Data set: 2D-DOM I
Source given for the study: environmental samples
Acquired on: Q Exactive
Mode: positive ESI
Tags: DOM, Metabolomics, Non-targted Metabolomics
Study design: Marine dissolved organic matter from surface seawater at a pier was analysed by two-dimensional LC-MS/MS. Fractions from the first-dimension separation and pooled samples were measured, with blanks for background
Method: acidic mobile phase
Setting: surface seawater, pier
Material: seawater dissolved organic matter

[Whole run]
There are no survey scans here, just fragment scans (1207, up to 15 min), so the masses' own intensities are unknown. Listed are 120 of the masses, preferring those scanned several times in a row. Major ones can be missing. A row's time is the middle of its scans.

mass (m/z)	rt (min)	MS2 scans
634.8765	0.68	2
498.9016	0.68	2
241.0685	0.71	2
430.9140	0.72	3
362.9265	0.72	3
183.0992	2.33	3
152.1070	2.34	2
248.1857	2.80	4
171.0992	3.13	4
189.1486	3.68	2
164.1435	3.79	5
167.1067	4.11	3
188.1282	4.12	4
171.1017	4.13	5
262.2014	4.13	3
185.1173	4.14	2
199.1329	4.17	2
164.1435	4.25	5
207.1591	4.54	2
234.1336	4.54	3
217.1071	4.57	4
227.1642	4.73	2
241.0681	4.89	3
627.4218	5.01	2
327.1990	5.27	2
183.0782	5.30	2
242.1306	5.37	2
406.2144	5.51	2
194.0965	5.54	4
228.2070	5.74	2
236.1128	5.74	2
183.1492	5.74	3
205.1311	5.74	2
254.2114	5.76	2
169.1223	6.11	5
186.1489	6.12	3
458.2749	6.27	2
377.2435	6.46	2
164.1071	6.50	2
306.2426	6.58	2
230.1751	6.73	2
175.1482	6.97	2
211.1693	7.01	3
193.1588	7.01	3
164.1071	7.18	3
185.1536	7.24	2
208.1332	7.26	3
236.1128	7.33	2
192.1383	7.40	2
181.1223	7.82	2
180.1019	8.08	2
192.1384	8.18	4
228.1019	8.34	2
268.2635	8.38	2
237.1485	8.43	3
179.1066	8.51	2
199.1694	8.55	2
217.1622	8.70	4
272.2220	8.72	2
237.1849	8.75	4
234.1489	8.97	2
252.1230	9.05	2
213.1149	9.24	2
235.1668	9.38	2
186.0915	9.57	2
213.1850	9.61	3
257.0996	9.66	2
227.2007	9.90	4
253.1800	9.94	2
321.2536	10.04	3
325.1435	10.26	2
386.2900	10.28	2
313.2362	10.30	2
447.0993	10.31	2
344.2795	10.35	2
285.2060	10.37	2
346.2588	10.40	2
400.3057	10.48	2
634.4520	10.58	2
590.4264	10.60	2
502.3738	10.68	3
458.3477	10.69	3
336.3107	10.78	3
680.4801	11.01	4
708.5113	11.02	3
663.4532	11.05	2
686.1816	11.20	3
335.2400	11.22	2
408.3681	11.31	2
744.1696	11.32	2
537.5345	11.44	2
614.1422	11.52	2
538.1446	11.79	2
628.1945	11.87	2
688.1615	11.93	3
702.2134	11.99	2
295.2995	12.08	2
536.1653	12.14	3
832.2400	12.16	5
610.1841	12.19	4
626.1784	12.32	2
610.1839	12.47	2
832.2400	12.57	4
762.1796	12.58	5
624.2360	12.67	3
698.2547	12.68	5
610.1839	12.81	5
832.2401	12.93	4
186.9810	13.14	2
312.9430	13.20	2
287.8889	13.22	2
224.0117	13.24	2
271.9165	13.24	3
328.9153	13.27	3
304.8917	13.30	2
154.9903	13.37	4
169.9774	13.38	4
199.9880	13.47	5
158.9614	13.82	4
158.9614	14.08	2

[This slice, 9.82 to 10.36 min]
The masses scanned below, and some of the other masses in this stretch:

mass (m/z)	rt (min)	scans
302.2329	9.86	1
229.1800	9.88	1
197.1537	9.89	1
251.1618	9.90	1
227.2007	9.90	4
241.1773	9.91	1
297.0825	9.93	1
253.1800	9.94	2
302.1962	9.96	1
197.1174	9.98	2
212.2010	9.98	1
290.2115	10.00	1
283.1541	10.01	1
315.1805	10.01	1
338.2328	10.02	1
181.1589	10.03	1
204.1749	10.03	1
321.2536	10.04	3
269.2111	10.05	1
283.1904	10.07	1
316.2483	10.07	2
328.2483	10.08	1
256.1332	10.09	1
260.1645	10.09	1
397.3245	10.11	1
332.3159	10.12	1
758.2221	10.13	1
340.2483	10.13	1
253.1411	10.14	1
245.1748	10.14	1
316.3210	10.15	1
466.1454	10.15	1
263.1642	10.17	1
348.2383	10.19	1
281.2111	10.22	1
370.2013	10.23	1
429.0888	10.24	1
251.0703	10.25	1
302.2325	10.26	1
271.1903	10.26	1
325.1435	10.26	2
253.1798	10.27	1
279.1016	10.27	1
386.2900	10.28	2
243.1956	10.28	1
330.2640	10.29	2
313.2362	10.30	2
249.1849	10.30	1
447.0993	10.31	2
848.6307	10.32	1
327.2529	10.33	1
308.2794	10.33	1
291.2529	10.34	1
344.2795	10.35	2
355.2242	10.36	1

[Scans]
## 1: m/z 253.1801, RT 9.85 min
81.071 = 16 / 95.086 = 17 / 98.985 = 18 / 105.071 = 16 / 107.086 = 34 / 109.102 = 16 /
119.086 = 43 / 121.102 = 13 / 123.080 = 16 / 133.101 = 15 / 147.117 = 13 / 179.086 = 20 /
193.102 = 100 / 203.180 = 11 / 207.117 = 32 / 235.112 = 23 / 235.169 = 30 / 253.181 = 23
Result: Composition C15H25O3+; not identified further.
Peaks: 253.181 C15H25O3+ precursor | 235.169 C15H23O2+ loss of H2O | 147.117 C11H15+ loss of C4H10O3 | 133.101 C10H13+ loss of C5H12O3 | 123.080 C8H11O+ loss of C7H14O2 | 121.102 C9H13+ loss of C6H12O3 | 119.086 C9H11+ loss of C6H14O3 | 109.102 C8H13+ loss of C7H12O3 | 107.086 C8H11+ loss of C7H14O3 | 105.071 C8H9+ loss of C7H16O3 | 95.086 C7H11+ loss of C8H14O3 | 81.071 C6H9+ loss of C9H16O3

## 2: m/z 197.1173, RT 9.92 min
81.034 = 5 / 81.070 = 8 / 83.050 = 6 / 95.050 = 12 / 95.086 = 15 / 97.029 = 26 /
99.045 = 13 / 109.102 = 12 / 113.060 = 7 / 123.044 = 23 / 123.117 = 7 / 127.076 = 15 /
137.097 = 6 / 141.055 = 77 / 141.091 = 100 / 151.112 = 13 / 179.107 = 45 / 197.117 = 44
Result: Composition C11H17O3+; not identified further.
Peaks: 197.117 C11H17O3+ precursor | 179.107 C11H15O2+ loss of H2O | 151.112 C10H15O+ loss of CH2O2 | 141.091 C8H13O2+ loss of C3H4O | 141.055 C7H9O3+ loss of C4H8 | 137.097 C9H13O+ loss of C2H4O2 | 127.076 C7H11O2+ loss of C4H6O | 123.117 C9H15+ loss of C2H2O3 | 123.044 C7H7O2+ loss of C4H10O | 113.060 C6H9O2+ loss of C5H8O | 109.102 C8H13+ loss of C3H4O3 | 99.045 C5H7O2+ loss of C6H10O | 97.029 C5H5O2+ loss of C6H12O | 95.086 C7H11+ loss of C4H6O3 | 95.050 C6H7O+ loss of C5H10O2 | 83.050 C5H7O+ loss of C6H10O2 | 81.070 C6H9+ loss of C5H8O3 | 81.034 C5H5O+ loss of C6H12O2

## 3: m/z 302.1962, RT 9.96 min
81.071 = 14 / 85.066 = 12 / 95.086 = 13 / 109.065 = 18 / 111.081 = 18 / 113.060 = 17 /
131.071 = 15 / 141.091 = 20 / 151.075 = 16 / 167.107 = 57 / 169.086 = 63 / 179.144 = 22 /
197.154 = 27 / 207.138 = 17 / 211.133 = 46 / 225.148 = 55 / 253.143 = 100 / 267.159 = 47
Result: Composition C15H28NO5+; not identified further.
Peaks: 267.159 C15H23O4+ loss of H2O + NH3 | 253.143 C14H21O4+ | 225.148 C13H21O3+ loss of C2H7NO2 | 211.133 C12H19O3+ loss of C3H9NO2 | 207.138 C13H19O2+ | 197.154 C12H21O2+ loss of C3H7NO3 | 179.144 C12H19O+ loss of C3H9NO4 | 169.086 C9H13O3+ loss of C6H15NO2 | 167.107 C10H15O2+ loss of C5H13NO3 | 151.075 C9H11O2+ | 141.091 C8H13O2+ loss of C7H15NO3 | 131.071 C6H11O3+ loss of C9H17NO2 | 113.060 C6H9O2+ loss of C9H19NO3 | 111.081 C7H11O+ loss of C8H17NO4 | 109.065 C7H9O+ loss of C8H19NO4 | 95.086 C7H11+ | 85.066 C5H9O+ | 81.071 C6H9+

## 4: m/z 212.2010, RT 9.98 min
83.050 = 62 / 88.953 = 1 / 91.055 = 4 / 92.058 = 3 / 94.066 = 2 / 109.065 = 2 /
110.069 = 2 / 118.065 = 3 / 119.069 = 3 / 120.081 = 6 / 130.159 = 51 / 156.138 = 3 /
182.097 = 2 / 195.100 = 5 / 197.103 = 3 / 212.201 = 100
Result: C13H26NO+; most likely C13H25NO as [M+H]+. No structure assigned. Likely class: Fatty Acyls.
Chance of each structure for C13H25NO [M+H]+: CCCCCCCCNC(=O)C=C(C)C (in silico): 0.19 | N,N-dibutyl-3-methylbut-2-enamide, CCCCN(CCCC)C(=O)C=C(C)C: 0.03 | something else: 0.78
Peaks: 212.201 C13H26NO+ precursor | 156.138 C9H18NO+ loss of C4H8 | 130.159 C8H20N+ loss of C5H6O | 91.055 C7H7+ | 83.050 C5H7O+ loss of C8H19N

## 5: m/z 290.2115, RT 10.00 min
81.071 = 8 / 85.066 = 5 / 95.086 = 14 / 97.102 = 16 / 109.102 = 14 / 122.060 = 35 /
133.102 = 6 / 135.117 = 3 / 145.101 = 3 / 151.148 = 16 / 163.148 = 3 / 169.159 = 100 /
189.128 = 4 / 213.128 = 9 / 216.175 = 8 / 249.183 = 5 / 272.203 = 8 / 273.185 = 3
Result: C18H28NO2+; most likely C18H27NO2 as [M+H]+. No structure assigned.
Peaks: 216.175 C15H22N+ loss of C3H6O2 | 213.128 C15H17O+ | 169.159 C11H21O+ loss of C7H7NO | 151.148 C11H19+ loss of C7H9NO2 | 133.102 C10H13+ loss of C8H15NO2 | 122.060 C7H8NO+ loss of C11H20O | 109.102 C8H13+ loss of C10H15NO2 | 97.102 C7H13+ loss of C11H15NO2 | 95.086 C7H11+ loss of C11H17NO2 | 85.066 C5H9O+ | 81.071 C6H9+

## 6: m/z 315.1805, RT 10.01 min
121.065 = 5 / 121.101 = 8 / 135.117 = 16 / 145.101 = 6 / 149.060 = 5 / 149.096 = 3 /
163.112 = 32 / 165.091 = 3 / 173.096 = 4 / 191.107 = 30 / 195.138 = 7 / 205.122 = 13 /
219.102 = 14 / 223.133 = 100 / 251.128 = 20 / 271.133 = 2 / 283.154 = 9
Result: C16H27O6+; most likely C16H26O6 as [M+H]+. No structure assigned.
Peaks: 283.154 C15H23O5+ loss of CH4O | 251.128 C14H19O4+ | 223.133 C13H19O3+ loss of C3H8O3 | 219.102 C13H15O3+ | 205.122 C13H17O2+ | 195.138 C12H19O2+ loss of C4H8O4 | 163.112 C11H15O+ loss of C5H12O5 | 149.060 C9H9O2+ | 145.101 C11H13+ | 135.117 C10H15+ loss of C6H12O6 | 121.101 C9H13+ loss of C7H14O6 | 121.065 C8H9O+ loss of C8H18O5

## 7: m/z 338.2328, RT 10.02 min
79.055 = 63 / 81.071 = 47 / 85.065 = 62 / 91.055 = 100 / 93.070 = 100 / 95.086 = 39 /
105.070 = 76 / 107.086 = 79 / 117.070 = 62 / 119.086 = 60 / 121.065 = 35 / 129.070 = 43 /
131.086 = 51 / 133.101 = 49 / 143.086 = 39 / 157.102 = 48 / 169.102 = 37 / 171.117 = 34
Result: Composition C19H32NO4+; not identified further.
Peaks: 171.117 C13H15+ | 169.102 C13H13+ | 157.102 C12H13+ | 143.086 C11H11+ | 133.101 C10H13+ | 131.086 C10H11+ | 129.070 C10H9+ | 121.065 C8H9O+ | 119.086 C9H11+ | 117.070 C9H9+ | 107.086 C8H11+ | 105.070 C8H9+ | 95.086 C7H11+ | 93.070 C7H9+ | 91.055 C7H7+ | 85.065 C5H9O+ | 81.071 C6H9+ | 79.055 C6H7+

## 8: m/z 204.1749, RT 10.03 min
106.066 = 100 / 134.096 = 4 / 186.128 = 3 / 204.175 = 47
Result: Composition C14H22N+; not identified further.
Peaks: 204.175 C14H22N+ precursor | 134.096 C9H12N+ loss of C5H10 | 106.066 C7H8N+ loss of C7H14

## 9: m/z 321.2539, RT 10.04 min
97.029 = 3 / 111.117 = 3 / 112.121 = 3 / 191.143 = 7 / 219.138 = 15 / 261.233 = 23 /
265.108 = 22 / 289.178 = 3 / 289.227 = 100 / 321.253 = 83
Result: C19H33N2O2+; most likely C19H32N2O2 as [M+H]+. No structure assigned.
Peaks: 321.253 C19H33N2O2+ precursor | 289.227 C18H29N2O+ loss of CH4O | 261.233 C17H29N2+ loss of C2H4O2 | 219.138 C14H19O2+ loss of C5H14N2 | 191.143 C13H19O+ loss of C6H14N2O

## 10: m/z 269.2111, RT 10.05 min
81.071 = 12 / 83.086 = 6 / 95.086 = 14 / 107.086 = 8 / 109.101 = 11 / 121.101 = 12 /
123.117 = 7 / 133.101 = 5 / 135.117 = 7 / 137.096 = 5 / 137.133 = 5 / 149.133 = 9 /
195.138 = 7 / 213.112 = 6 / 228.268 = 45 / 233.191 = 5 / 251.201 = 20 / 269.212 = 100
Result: Composition C16H29O3+; not identified further. Another ion of the same compound would help confirm this.
Peaks: 269.212 C16H29O3+ precursor | 251.201 C16H27O2+ loss of H2O | 233.191 C16H25O+ loss of 2 H2O | 195.138 C12H19O2+ loss of C4H10O | 149.133 C11H17+ loss of C5H12O3 | 137.133 C10H17+ loss of C6H12O3 | 137.096 C9H13O+ loss of C7H16O2 | 135.117 C10H15+ loss of C6H14O3 | 133.101 C10H13+ | 123.117 C9H15+ loss of C7H14O3 | 121.101 C9H13+ loss of C7H16O3 | 109.101 C8H13+ loss of C8H16O3 | 107.086 C8H11+ loss of C8H18O3 | 95.086 C7H11+ loss of C9H18O3 | 83.086 C6H11+ loss of C10H18O3 | 81.071 C6H9+ loss of C10H20O3

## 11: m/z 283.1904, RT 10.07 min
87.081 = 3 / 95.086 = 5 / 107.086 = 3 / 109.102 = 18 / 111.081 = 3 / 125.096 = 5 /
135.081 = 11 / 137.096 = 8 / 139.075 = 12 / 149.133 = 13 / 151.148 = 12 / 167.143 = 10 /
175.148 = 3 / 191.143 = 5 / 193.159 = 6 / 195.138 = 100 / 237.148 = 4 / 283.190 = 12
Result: Composition C16H27O4+; not identified further.
Peaks: 283.190 C16H27O4+ precursor | 195.138 C12H19O2+ loss of C4H8O2 | 193.159 C13H21O+ loss of C3H6O3 | 191.143 C13H19O+ loss of C3H8O3 | 167.143 C11H19O+ loss of C5H8O3 | 151.148 C11H19+ loss of C5H8O4 | 149.133 C11H17+ loss of C5H10O4 | 139.075 C8H11O2+ loss of C8H16O2 | 137.096 C9H13O+ loss of C7H14O3 | 135.081 C9H11O+ loss of C7H16O3 | 125.096 C8H13O+ loss of C8H14O3 | 109.102 C8H13+ loss of C8H14O4 | 95.086 C7H11+ loss of C9H16O4

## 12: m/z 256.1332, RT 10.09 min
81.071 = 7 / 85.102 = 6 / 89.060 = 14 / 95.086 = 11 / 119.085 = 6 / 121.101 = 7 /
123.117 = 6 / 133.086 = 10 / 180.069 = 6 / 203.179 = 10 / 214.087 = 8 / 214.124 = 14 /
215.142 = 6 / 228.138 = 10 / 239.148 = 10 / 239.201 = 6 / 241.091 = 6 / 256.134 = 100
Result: Composition C16H18NO2+; not identified further.
Peaks: 256.134 C16H18NO2+ precursor | 228.138 C15H18NO+ loss of CO | 214.124 C14H16NO+ loss of C2H2O | 214.087 C13H12NO2+ loss of C3H6 | 121.101 C9H13+ loss of C7H5NO2 | 119.085 C9H11+ loss of C7H7NO2 | 95.086 C7H11+ loss of C9H7NO2 | 85.102 C6H13+ loss of C10H5NO2 | 81.071 C6H9+ loss of C10H9NO2

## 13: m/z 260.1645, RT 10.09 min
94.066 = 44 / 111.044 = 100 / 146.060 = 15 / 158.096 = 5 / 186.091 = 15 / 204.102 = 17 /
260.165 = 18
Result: C16H22NO2+; most likely C16H21NO2 as [M+H]+. No structure assigned. Likely class: Benzene and substituted derivatives.
Peaks: 260.165 C16H22NO2+ precursor | 204.102 C12H14NO2+ loss of C4H8 | 186.091 C12H12NO+ loss of C4H10O | 158.096 C11H12N+ loss of C5H10O2 | 146.060 C9H8NO+ loss of C7H14O | 111.044 C6H7O2+ loss of C10H15N | 94.066 C6H8N+ loss of C10H14O2

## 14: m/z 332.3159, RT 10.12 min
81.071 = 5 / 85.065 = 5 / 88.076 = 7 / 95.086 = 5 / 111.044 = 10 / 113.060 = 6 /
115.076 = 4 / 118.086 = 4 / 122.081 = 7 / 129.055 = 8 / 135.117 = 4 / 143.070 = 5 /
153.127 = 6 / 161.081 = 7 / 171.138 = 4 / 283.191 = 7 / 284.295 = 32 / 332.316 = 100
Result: Best ion formula, uncertain: C19H42NO3+.
Peaks: 332.316 C19H42NO3+ precursor | 284.295 C18H38NO+ loss of CH4O2 | 171.138 C10H19O2+ | 153.127 C10H17O+ | 135.117 C10H15+ | 122.081 C4H12NO3+ | 118.086 C5H12NO2+ | 115.076 C6H11O2+ | 113.060 C6H9O2+ | 95.086 C7H11+ | 88.076 C4H10NO+ | 85.065 C5H9O+ | 81.071 C6H9+

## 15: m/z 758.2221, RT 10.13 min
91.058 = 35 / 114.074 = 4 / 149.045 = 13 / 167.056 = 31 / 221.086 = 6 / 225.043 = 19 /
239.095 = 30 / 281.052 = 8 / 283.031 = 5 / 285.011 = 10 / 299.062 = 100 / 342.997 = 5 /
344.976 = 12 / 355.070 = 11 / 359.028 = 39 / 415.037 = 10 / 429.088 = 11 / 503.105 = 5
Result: Reads as siloxane background ion.

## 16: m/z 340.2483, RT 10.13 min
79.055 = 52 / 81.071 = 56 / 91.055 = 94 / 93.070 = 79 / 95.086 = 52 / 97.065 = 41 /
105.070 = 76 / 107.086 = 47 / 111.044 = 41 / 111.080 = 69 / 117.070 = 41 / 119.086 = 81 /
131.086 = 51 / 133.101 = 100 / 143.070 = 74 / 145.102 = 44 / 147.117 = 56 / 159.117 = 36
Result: Composition C19H34NO4+; not identified further.
Peaks: 159.117 C12H15+ | 147.117 C11H15+ loss of C8H19NO4 | 145.102 C11H13+ | 143.070 C7H11O3+ loss of C12H23NO | 133.101 C10H13+ | 131.086 C10H11+ | 119.086 C9H11+ | 117.070 C9H9+ | 111.080 C7H11O+ | 111.044 C6H7O2+ | 107.086 C8H11+ | 105.070 C8H9+ | 97.065 C6H9O+ | 95.086 C7H11+ | 93.070 C7H9+ | 91.055 C7H7+ | 81.071 C6H9+ | 79.055 C6H7+

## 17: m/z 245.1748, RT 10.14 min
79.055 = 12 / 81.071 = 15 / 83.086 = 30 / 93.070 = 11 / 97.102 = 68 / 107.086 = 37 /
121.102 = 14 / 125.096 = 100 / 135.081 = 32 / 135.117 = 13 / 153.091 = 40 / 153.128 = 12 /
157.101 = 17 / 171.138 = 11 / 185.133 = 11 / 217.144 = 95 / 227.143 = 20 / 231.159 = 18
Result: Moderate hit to Diethyl azelate, C(CCCC(=O)OCC)CCCC(=O)OCC; C13H24O4 as [M+H]+. The formula is firmer than the structure. (Fatty Acyls).
Peaks: 217.144 C11H21O4+ loss of C2H4 | 171.138 C10H19O2+ loss of C3H6O2 | 125.096 C8H13O+ loss of C5H12O3 | 107.086 C8H11+ | 97.102 C7H13+ loss of C6H12O4 | 93.070 C7H9+ | 83.086 C6H11+ loss of C7H14O4 | 81.071 C6H9+ loss of C7H16O4

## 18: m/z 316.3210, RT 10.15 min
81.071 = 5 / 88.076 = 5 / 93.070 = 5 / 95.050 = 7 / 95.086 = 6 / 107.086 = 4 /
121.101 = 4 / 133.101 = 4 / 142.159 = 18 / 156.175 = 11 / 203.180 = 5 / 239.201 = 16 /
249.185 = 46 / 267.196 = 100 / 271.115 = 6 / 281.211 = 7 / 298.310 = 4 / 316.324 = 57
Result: Fragments with one fitting formula: 156.175 C10H22N+, 142.159 C9H20N+, 95.086 C7H11+, 95.050 C6H7O+, 81.071 C6H9+.

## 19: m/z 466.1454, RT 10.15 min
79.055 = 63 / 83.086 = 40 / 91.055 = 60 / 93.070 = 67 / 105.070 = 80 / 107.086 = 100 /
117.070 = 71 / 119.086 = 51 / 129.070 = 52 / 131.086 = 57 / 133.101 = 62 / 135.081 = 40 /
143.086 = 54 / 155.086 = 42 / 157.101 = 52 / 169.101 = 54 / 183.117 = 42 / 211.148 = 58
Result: Candidate ion formulas, none certain: C20H24N3O10+ 0.73. If right, neutral C20H23N3O10, [M+H]+. Assuming C20H24N3O10+: assigned ions: 211.148 C16H19+, 183.117 C14H15+, 169.101 C13H13+, 157.101 C12H13+, 155.086 C12H11+, 143.086 C11H11+, 135.081 C9H11O+, 133.101 C10H13+, 131.086 C10H11+, 129.070 C10H9+, 119.086 C9H11+, 117.070 C9H9+, 107.086 C8H11+, 105.070 C8H9+, 93.070 C7H9+, 91.055 C7H7+, 83.086 C6H11+, 79.055 C6H7+.

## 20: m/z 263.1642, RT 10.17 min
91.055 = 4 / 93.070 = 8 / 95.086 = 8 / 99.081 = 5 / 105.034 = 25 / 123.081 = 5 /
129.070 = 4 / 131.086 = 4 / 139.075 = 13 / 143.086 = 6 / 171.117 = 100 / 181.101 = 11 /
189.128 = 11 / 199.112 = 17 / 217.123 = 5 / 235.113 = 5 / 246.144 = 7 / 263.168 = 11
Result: C16H23O3+; most likely C16H22O3 as [M+H]+. No structure assigned.
Peaks: 217.123 C14H17O2+ loss of C2H6O | 199.112 C14H15O+ | 189.128 C13H17O+ loss of C3H6O2 | 181.101 C14H13+ | 171.117 C13H15+ loss of C3H8O3 | 143.086 C11H11+ loss of C5H12O3 | 139.075 C8H11O2+ loss of C8H12O | 131.086 C10H11+ loss of C6H12O3 | 129.070 C10H9+ loss of C6H14O3 | 123.081 C8H11O+ loss of C8H12O2 | 105.034 C7H5O+ loss of C9H18O2 | 99.081 C6H11O+ loss of C10H12O2 | 95.086 C7H11+ loss of C9H12O3 | 93.070 C7H9+ loss of C9H14O3 | 91.055 C7H7+ loss of C9H16O3

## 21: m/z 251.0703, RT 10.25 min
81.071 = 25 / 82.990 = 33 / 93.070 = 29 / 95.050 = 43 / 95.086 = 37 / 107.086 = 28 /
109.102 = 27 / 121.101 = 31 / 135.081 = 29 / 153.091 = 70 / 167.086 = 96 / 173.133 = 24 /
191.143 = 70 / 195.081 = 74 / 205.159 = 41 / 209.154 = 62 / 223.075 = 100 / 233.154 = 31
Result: C16H11O3+; most likely C16H10O3 as [M+H]+. No structure assigned.

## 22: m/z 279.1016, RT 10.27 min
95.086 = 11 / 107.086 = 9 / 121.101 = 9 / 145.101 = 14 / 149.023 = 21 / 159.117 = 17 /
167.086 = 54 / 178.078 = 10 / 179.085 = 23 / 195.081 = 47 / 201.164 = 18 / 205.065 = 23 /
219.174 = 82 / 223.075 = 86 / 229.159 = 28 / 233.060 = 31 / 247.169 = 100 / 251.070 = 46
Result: C18H15O3+; most likely C18H14O3 as [M+H]+. No structure assigned.
Chance of each structure: 2-ethoxy-3-phenylnaphthalene-1,4-dione, CCOC1=C(c2ccccc2)C(=O)c2ccccc2C1=O as [M+H]+: 0.34 | ethyl 2-benzyl-3-oxo-1-benzofuran-2-carboxylate, CCOC(=O)C1(Cc2ccccc2)Oc2ccccc2C1=O as [M+H-H2O]+: 0.04 | 2-ethoxy-6-phenylnaphthalene-1,4-dione, CCOC1=CC(=O)c2cc(-c3ccccc3)ccc2C1=O as [M+H]+: 0.03 | something else: 0.59
Peaks: 251.070 C16H11O3+ loss of C2H4 | 233.060 C16H9O2+ loss of C2H6O | 223.075 C15H11O2+ loss of C3H4O | 205.065 C15H9O+ loss of C3H6O2 | 195.081 C14H11O+ loss of C4H4O2 | 179.085 C14H11+ loss of C4H4O3 | 167.086 C13H11+ loss of C5H4O3 | 149.023 C8H5O3+ loss of C10H10

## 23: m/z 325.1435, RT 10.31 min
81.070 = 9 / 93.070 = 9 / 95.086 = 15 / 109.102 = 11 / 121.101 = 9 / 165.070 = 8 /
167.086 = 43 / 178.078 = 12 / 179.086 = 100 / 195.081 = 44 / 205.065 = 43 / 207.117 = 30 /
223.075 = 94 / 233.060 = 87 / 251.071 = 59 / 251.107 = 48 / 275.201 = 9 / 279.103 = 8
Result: C20H21O4+; most likely C20H20O4 as [M+H]+. No structure assigned.
Peaks: 279.103 C18H15O3+ loss of C2H6O | 251.107 C17H15O2+ loss of C3H6O2 | 251.071 C16H11O3+ loss of C4H10O | 223.075 C15H11O2+ loss of C5H10O2 | 207.117 C16H15+ loss of C4H6O4 | 205.065 C15H9O+ loss of C5H12O3 | 195.081 C14H11O+ loss of C6H10O3 | 179.086 C14H11+ loss of C6H10O4 | 178.078 C14H10+• | 167.086 C13H11+ loss of C7H10O4 | 165.070 C13H9+ loss of C7H12O4 | 121.101 C9H13+ | 109.102 C8H13+ | 95.086 C7H11+ | 93.070 C7H9+ | 81.070 C6H9+

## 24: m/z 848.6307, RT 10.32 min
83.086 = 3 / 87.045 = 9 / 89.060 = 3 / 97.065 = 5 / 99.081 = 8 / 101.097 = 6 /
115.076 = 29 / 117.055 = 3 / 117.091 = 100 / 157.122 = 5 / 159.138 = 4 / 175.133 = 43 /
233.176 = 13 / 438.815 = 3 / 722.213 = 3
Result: Likely CC(O)COC(C)COC(C)COC(C)COC(C)COC(C)COC(C)COC(C)COC(C)COC(C)COC(C)COC(C)COC(C)COC(C)CO (C42H86O15, [M+NH4]+).
Chance of each structure for C42H86O15 [M+NH4]+: CC(O)COC(C)COC(C)COC(C)COC(C)COC(C)COC(C)COC(C)COC(C)COC(C)COC(C)COC(C)COC(C)COC(C)CO: 0.78 | something else: 0.22
Peaks: 233.176 C12H25O4+ | 175.133 C9H19O3+ | 157.122 C9H17O2+ | 117.091 C6H13O2+ | 115.076 C6H11O2+ | 101.097 C6H13O+ | 99.081 C6H11O+ | 97.065 C6H9O+ | 87.045 C4H7O2+

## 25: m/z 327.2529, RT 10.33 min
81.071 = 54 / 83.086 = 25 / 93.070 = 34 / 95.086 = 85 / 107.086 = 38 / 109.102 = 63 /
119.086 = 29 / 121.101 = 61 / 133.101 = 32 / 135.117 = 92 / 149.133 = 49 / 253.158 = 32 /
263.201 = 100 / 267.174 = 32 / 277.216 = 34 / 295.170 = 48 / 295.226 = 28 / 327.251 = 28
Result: Tentatively dimethyl heptadec-8-enedioate, COC(=O)CCCCCCC=CCCCCCCCC(=O)OC or a related isomer (C19H34O4, [M+H]+).
Chance of each structure for C19H34O4 [M+H]+: dimethyl heptadec-8-enedioate, COC(=O)CCCCCCC=CCCCCCCCC(=O)OC: 0.32 | something else: 0.68
Peaks: 327.251 C19H35O4+ precursor | 263.201 C17H27O2+ | 149.133 C11H17+ loss of C8H18O4 | 135.117 C10H15+ loss of C9H20O4 | 133.101 C10H13+ | 121.101 C9H13+ | 119.086 C9H11+ | 109.102 C8H13+ | 107.086 C8H11+ | 95.086 C7H11+ | 93.070 C7H9+ | 83.086 C6H11+ | 81.071 C6H9+

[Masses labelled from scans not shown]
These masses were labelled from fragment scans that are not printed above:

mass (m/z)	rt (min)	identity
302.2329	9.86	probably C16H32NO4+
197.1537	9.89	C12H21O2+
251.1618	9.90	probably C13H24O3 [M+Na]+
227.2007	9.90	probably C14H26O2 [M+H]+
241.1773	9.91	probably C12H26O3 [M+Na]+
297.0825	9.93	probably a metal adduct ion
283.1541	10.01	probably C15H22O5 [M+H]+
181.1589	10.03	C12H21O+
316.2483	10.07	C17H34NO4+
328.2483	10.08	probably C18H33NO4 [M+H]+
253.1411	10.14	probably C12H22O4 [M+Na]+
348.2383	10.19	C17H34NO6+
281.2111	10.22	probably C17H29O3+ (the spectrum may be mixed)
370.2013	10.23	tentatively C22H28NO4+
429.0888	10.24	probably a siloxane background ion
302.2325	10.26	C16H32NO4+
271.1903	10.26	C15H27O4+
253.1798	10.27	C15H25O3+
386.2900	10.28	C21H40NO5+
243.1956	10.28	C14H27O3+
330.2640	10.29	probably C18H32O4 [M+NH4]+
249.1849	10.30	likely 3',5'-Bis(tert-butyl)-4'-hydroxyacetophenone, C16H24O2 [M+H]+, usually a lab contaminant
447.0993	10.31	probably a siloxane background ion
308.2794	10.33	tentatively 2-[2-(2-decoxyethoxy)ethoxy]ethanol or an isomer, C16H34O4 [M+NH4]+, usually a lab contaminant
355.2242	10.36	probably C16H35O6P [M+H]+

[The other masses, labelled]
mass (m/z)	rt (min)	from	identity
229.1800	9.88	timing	probably [M+H]+ of the molecule that gives 251.1618 (C13H24O3)
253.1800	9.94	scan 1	C15H25O3+
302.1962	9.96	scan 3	C15H28NO5+
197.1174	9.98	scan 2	C11H17O3+
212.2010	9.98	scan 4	probably C13H25NO [M+H]+
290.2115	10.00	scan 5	probably C18H27NO2 [M+H]+
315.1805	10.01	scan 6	probably C16H26O6 [M+H]+
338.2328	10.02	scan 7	C19H32NO4+
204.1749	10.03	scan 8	C14H22N+
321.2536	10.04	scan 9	probably C19H32N2O2 [M+H]+
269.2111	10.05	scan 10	probably C16H29O3+
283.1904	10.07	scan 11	C16H27O4+
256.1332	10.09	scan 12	C16H18NO2+
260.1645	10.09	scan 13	probably C16H21NO2 [M+H]+
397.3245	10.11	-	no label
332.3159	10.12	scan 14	tentatively C19H42NO3+
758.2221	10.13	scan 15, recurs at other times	probably a siloxane background ion (perhaps background, or a peak's tail)
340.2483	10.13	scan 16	C19H34NO4+
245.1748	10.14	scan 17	tentatively Diethyl azelate or an isomer, C13H24O4 [M+H]+, usually a lab contaminant
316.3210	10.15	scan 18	no label
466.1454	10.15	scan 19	no label
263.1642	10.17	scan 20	probably C16H22O3 [M+H]+
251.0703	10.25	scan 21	probably C16H10O3 [M+H]+
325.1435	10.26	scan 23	probably C20H20O4 [M+H]+
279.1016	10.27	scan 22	probably C18H14O3 [M+H]+
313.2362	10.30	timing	probably [M+H]+ of the molecule that gives 330.2640 (C18H32O4)
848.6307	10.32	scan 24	likely CC(O)COC(C)COC(C)COC(C)COC(C)COC(C)COC(C)COC(C)COC(C)COC(C)COC(C)COC(C)COC(C)COC(C)CO, C42H86O15 [M+NH4]+, usually a lab contaminant
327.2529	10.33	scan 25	tentatively dimethyl heptadec-8-enedioate or an isomer, C19H34O4 [M+H]+
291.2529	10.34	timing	probably [M+H]+ of the molecule that gives 308.2794 (tentatively 2-[2-(2-decoxyethoxy)ethoxy]ethanol or an isomer), usually a lab contaminant
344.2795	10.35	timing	probably [M+NH4]+ of the molecule that gives 327.2529 (tentatively dimethyl heptadec-8-enedioate or an isomer)

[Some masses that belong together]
- At 9.90 min, 2 masses probably come from one molecule, C13H24O3: 251.1618 [M+Na]+ and 229.1800 [M+H]+.
- At 10.29 min, 2 masses probably come from one molecule, C18H32O4: 330.2640 [M+NH4]+ and 313.2362 [M+H]+.
- At 10.33 min, 2 masses probably come from one molecule, tentatively dimethyl heptadec-8-enedioate or an isomer (C19H34O4): 327.2529 [M+H]+ and 344.2795 [M+NH4]+.
- At 10.33 min, 2 masses probably come from one molecule, tentatively 2-[2-(2-decoxyethoxy)ethoxy]ethanol or an isomer (C16H34O4), usually a lab contaminant: 308.2794 [M+NH4]+ and 291.2529 [M+H]+.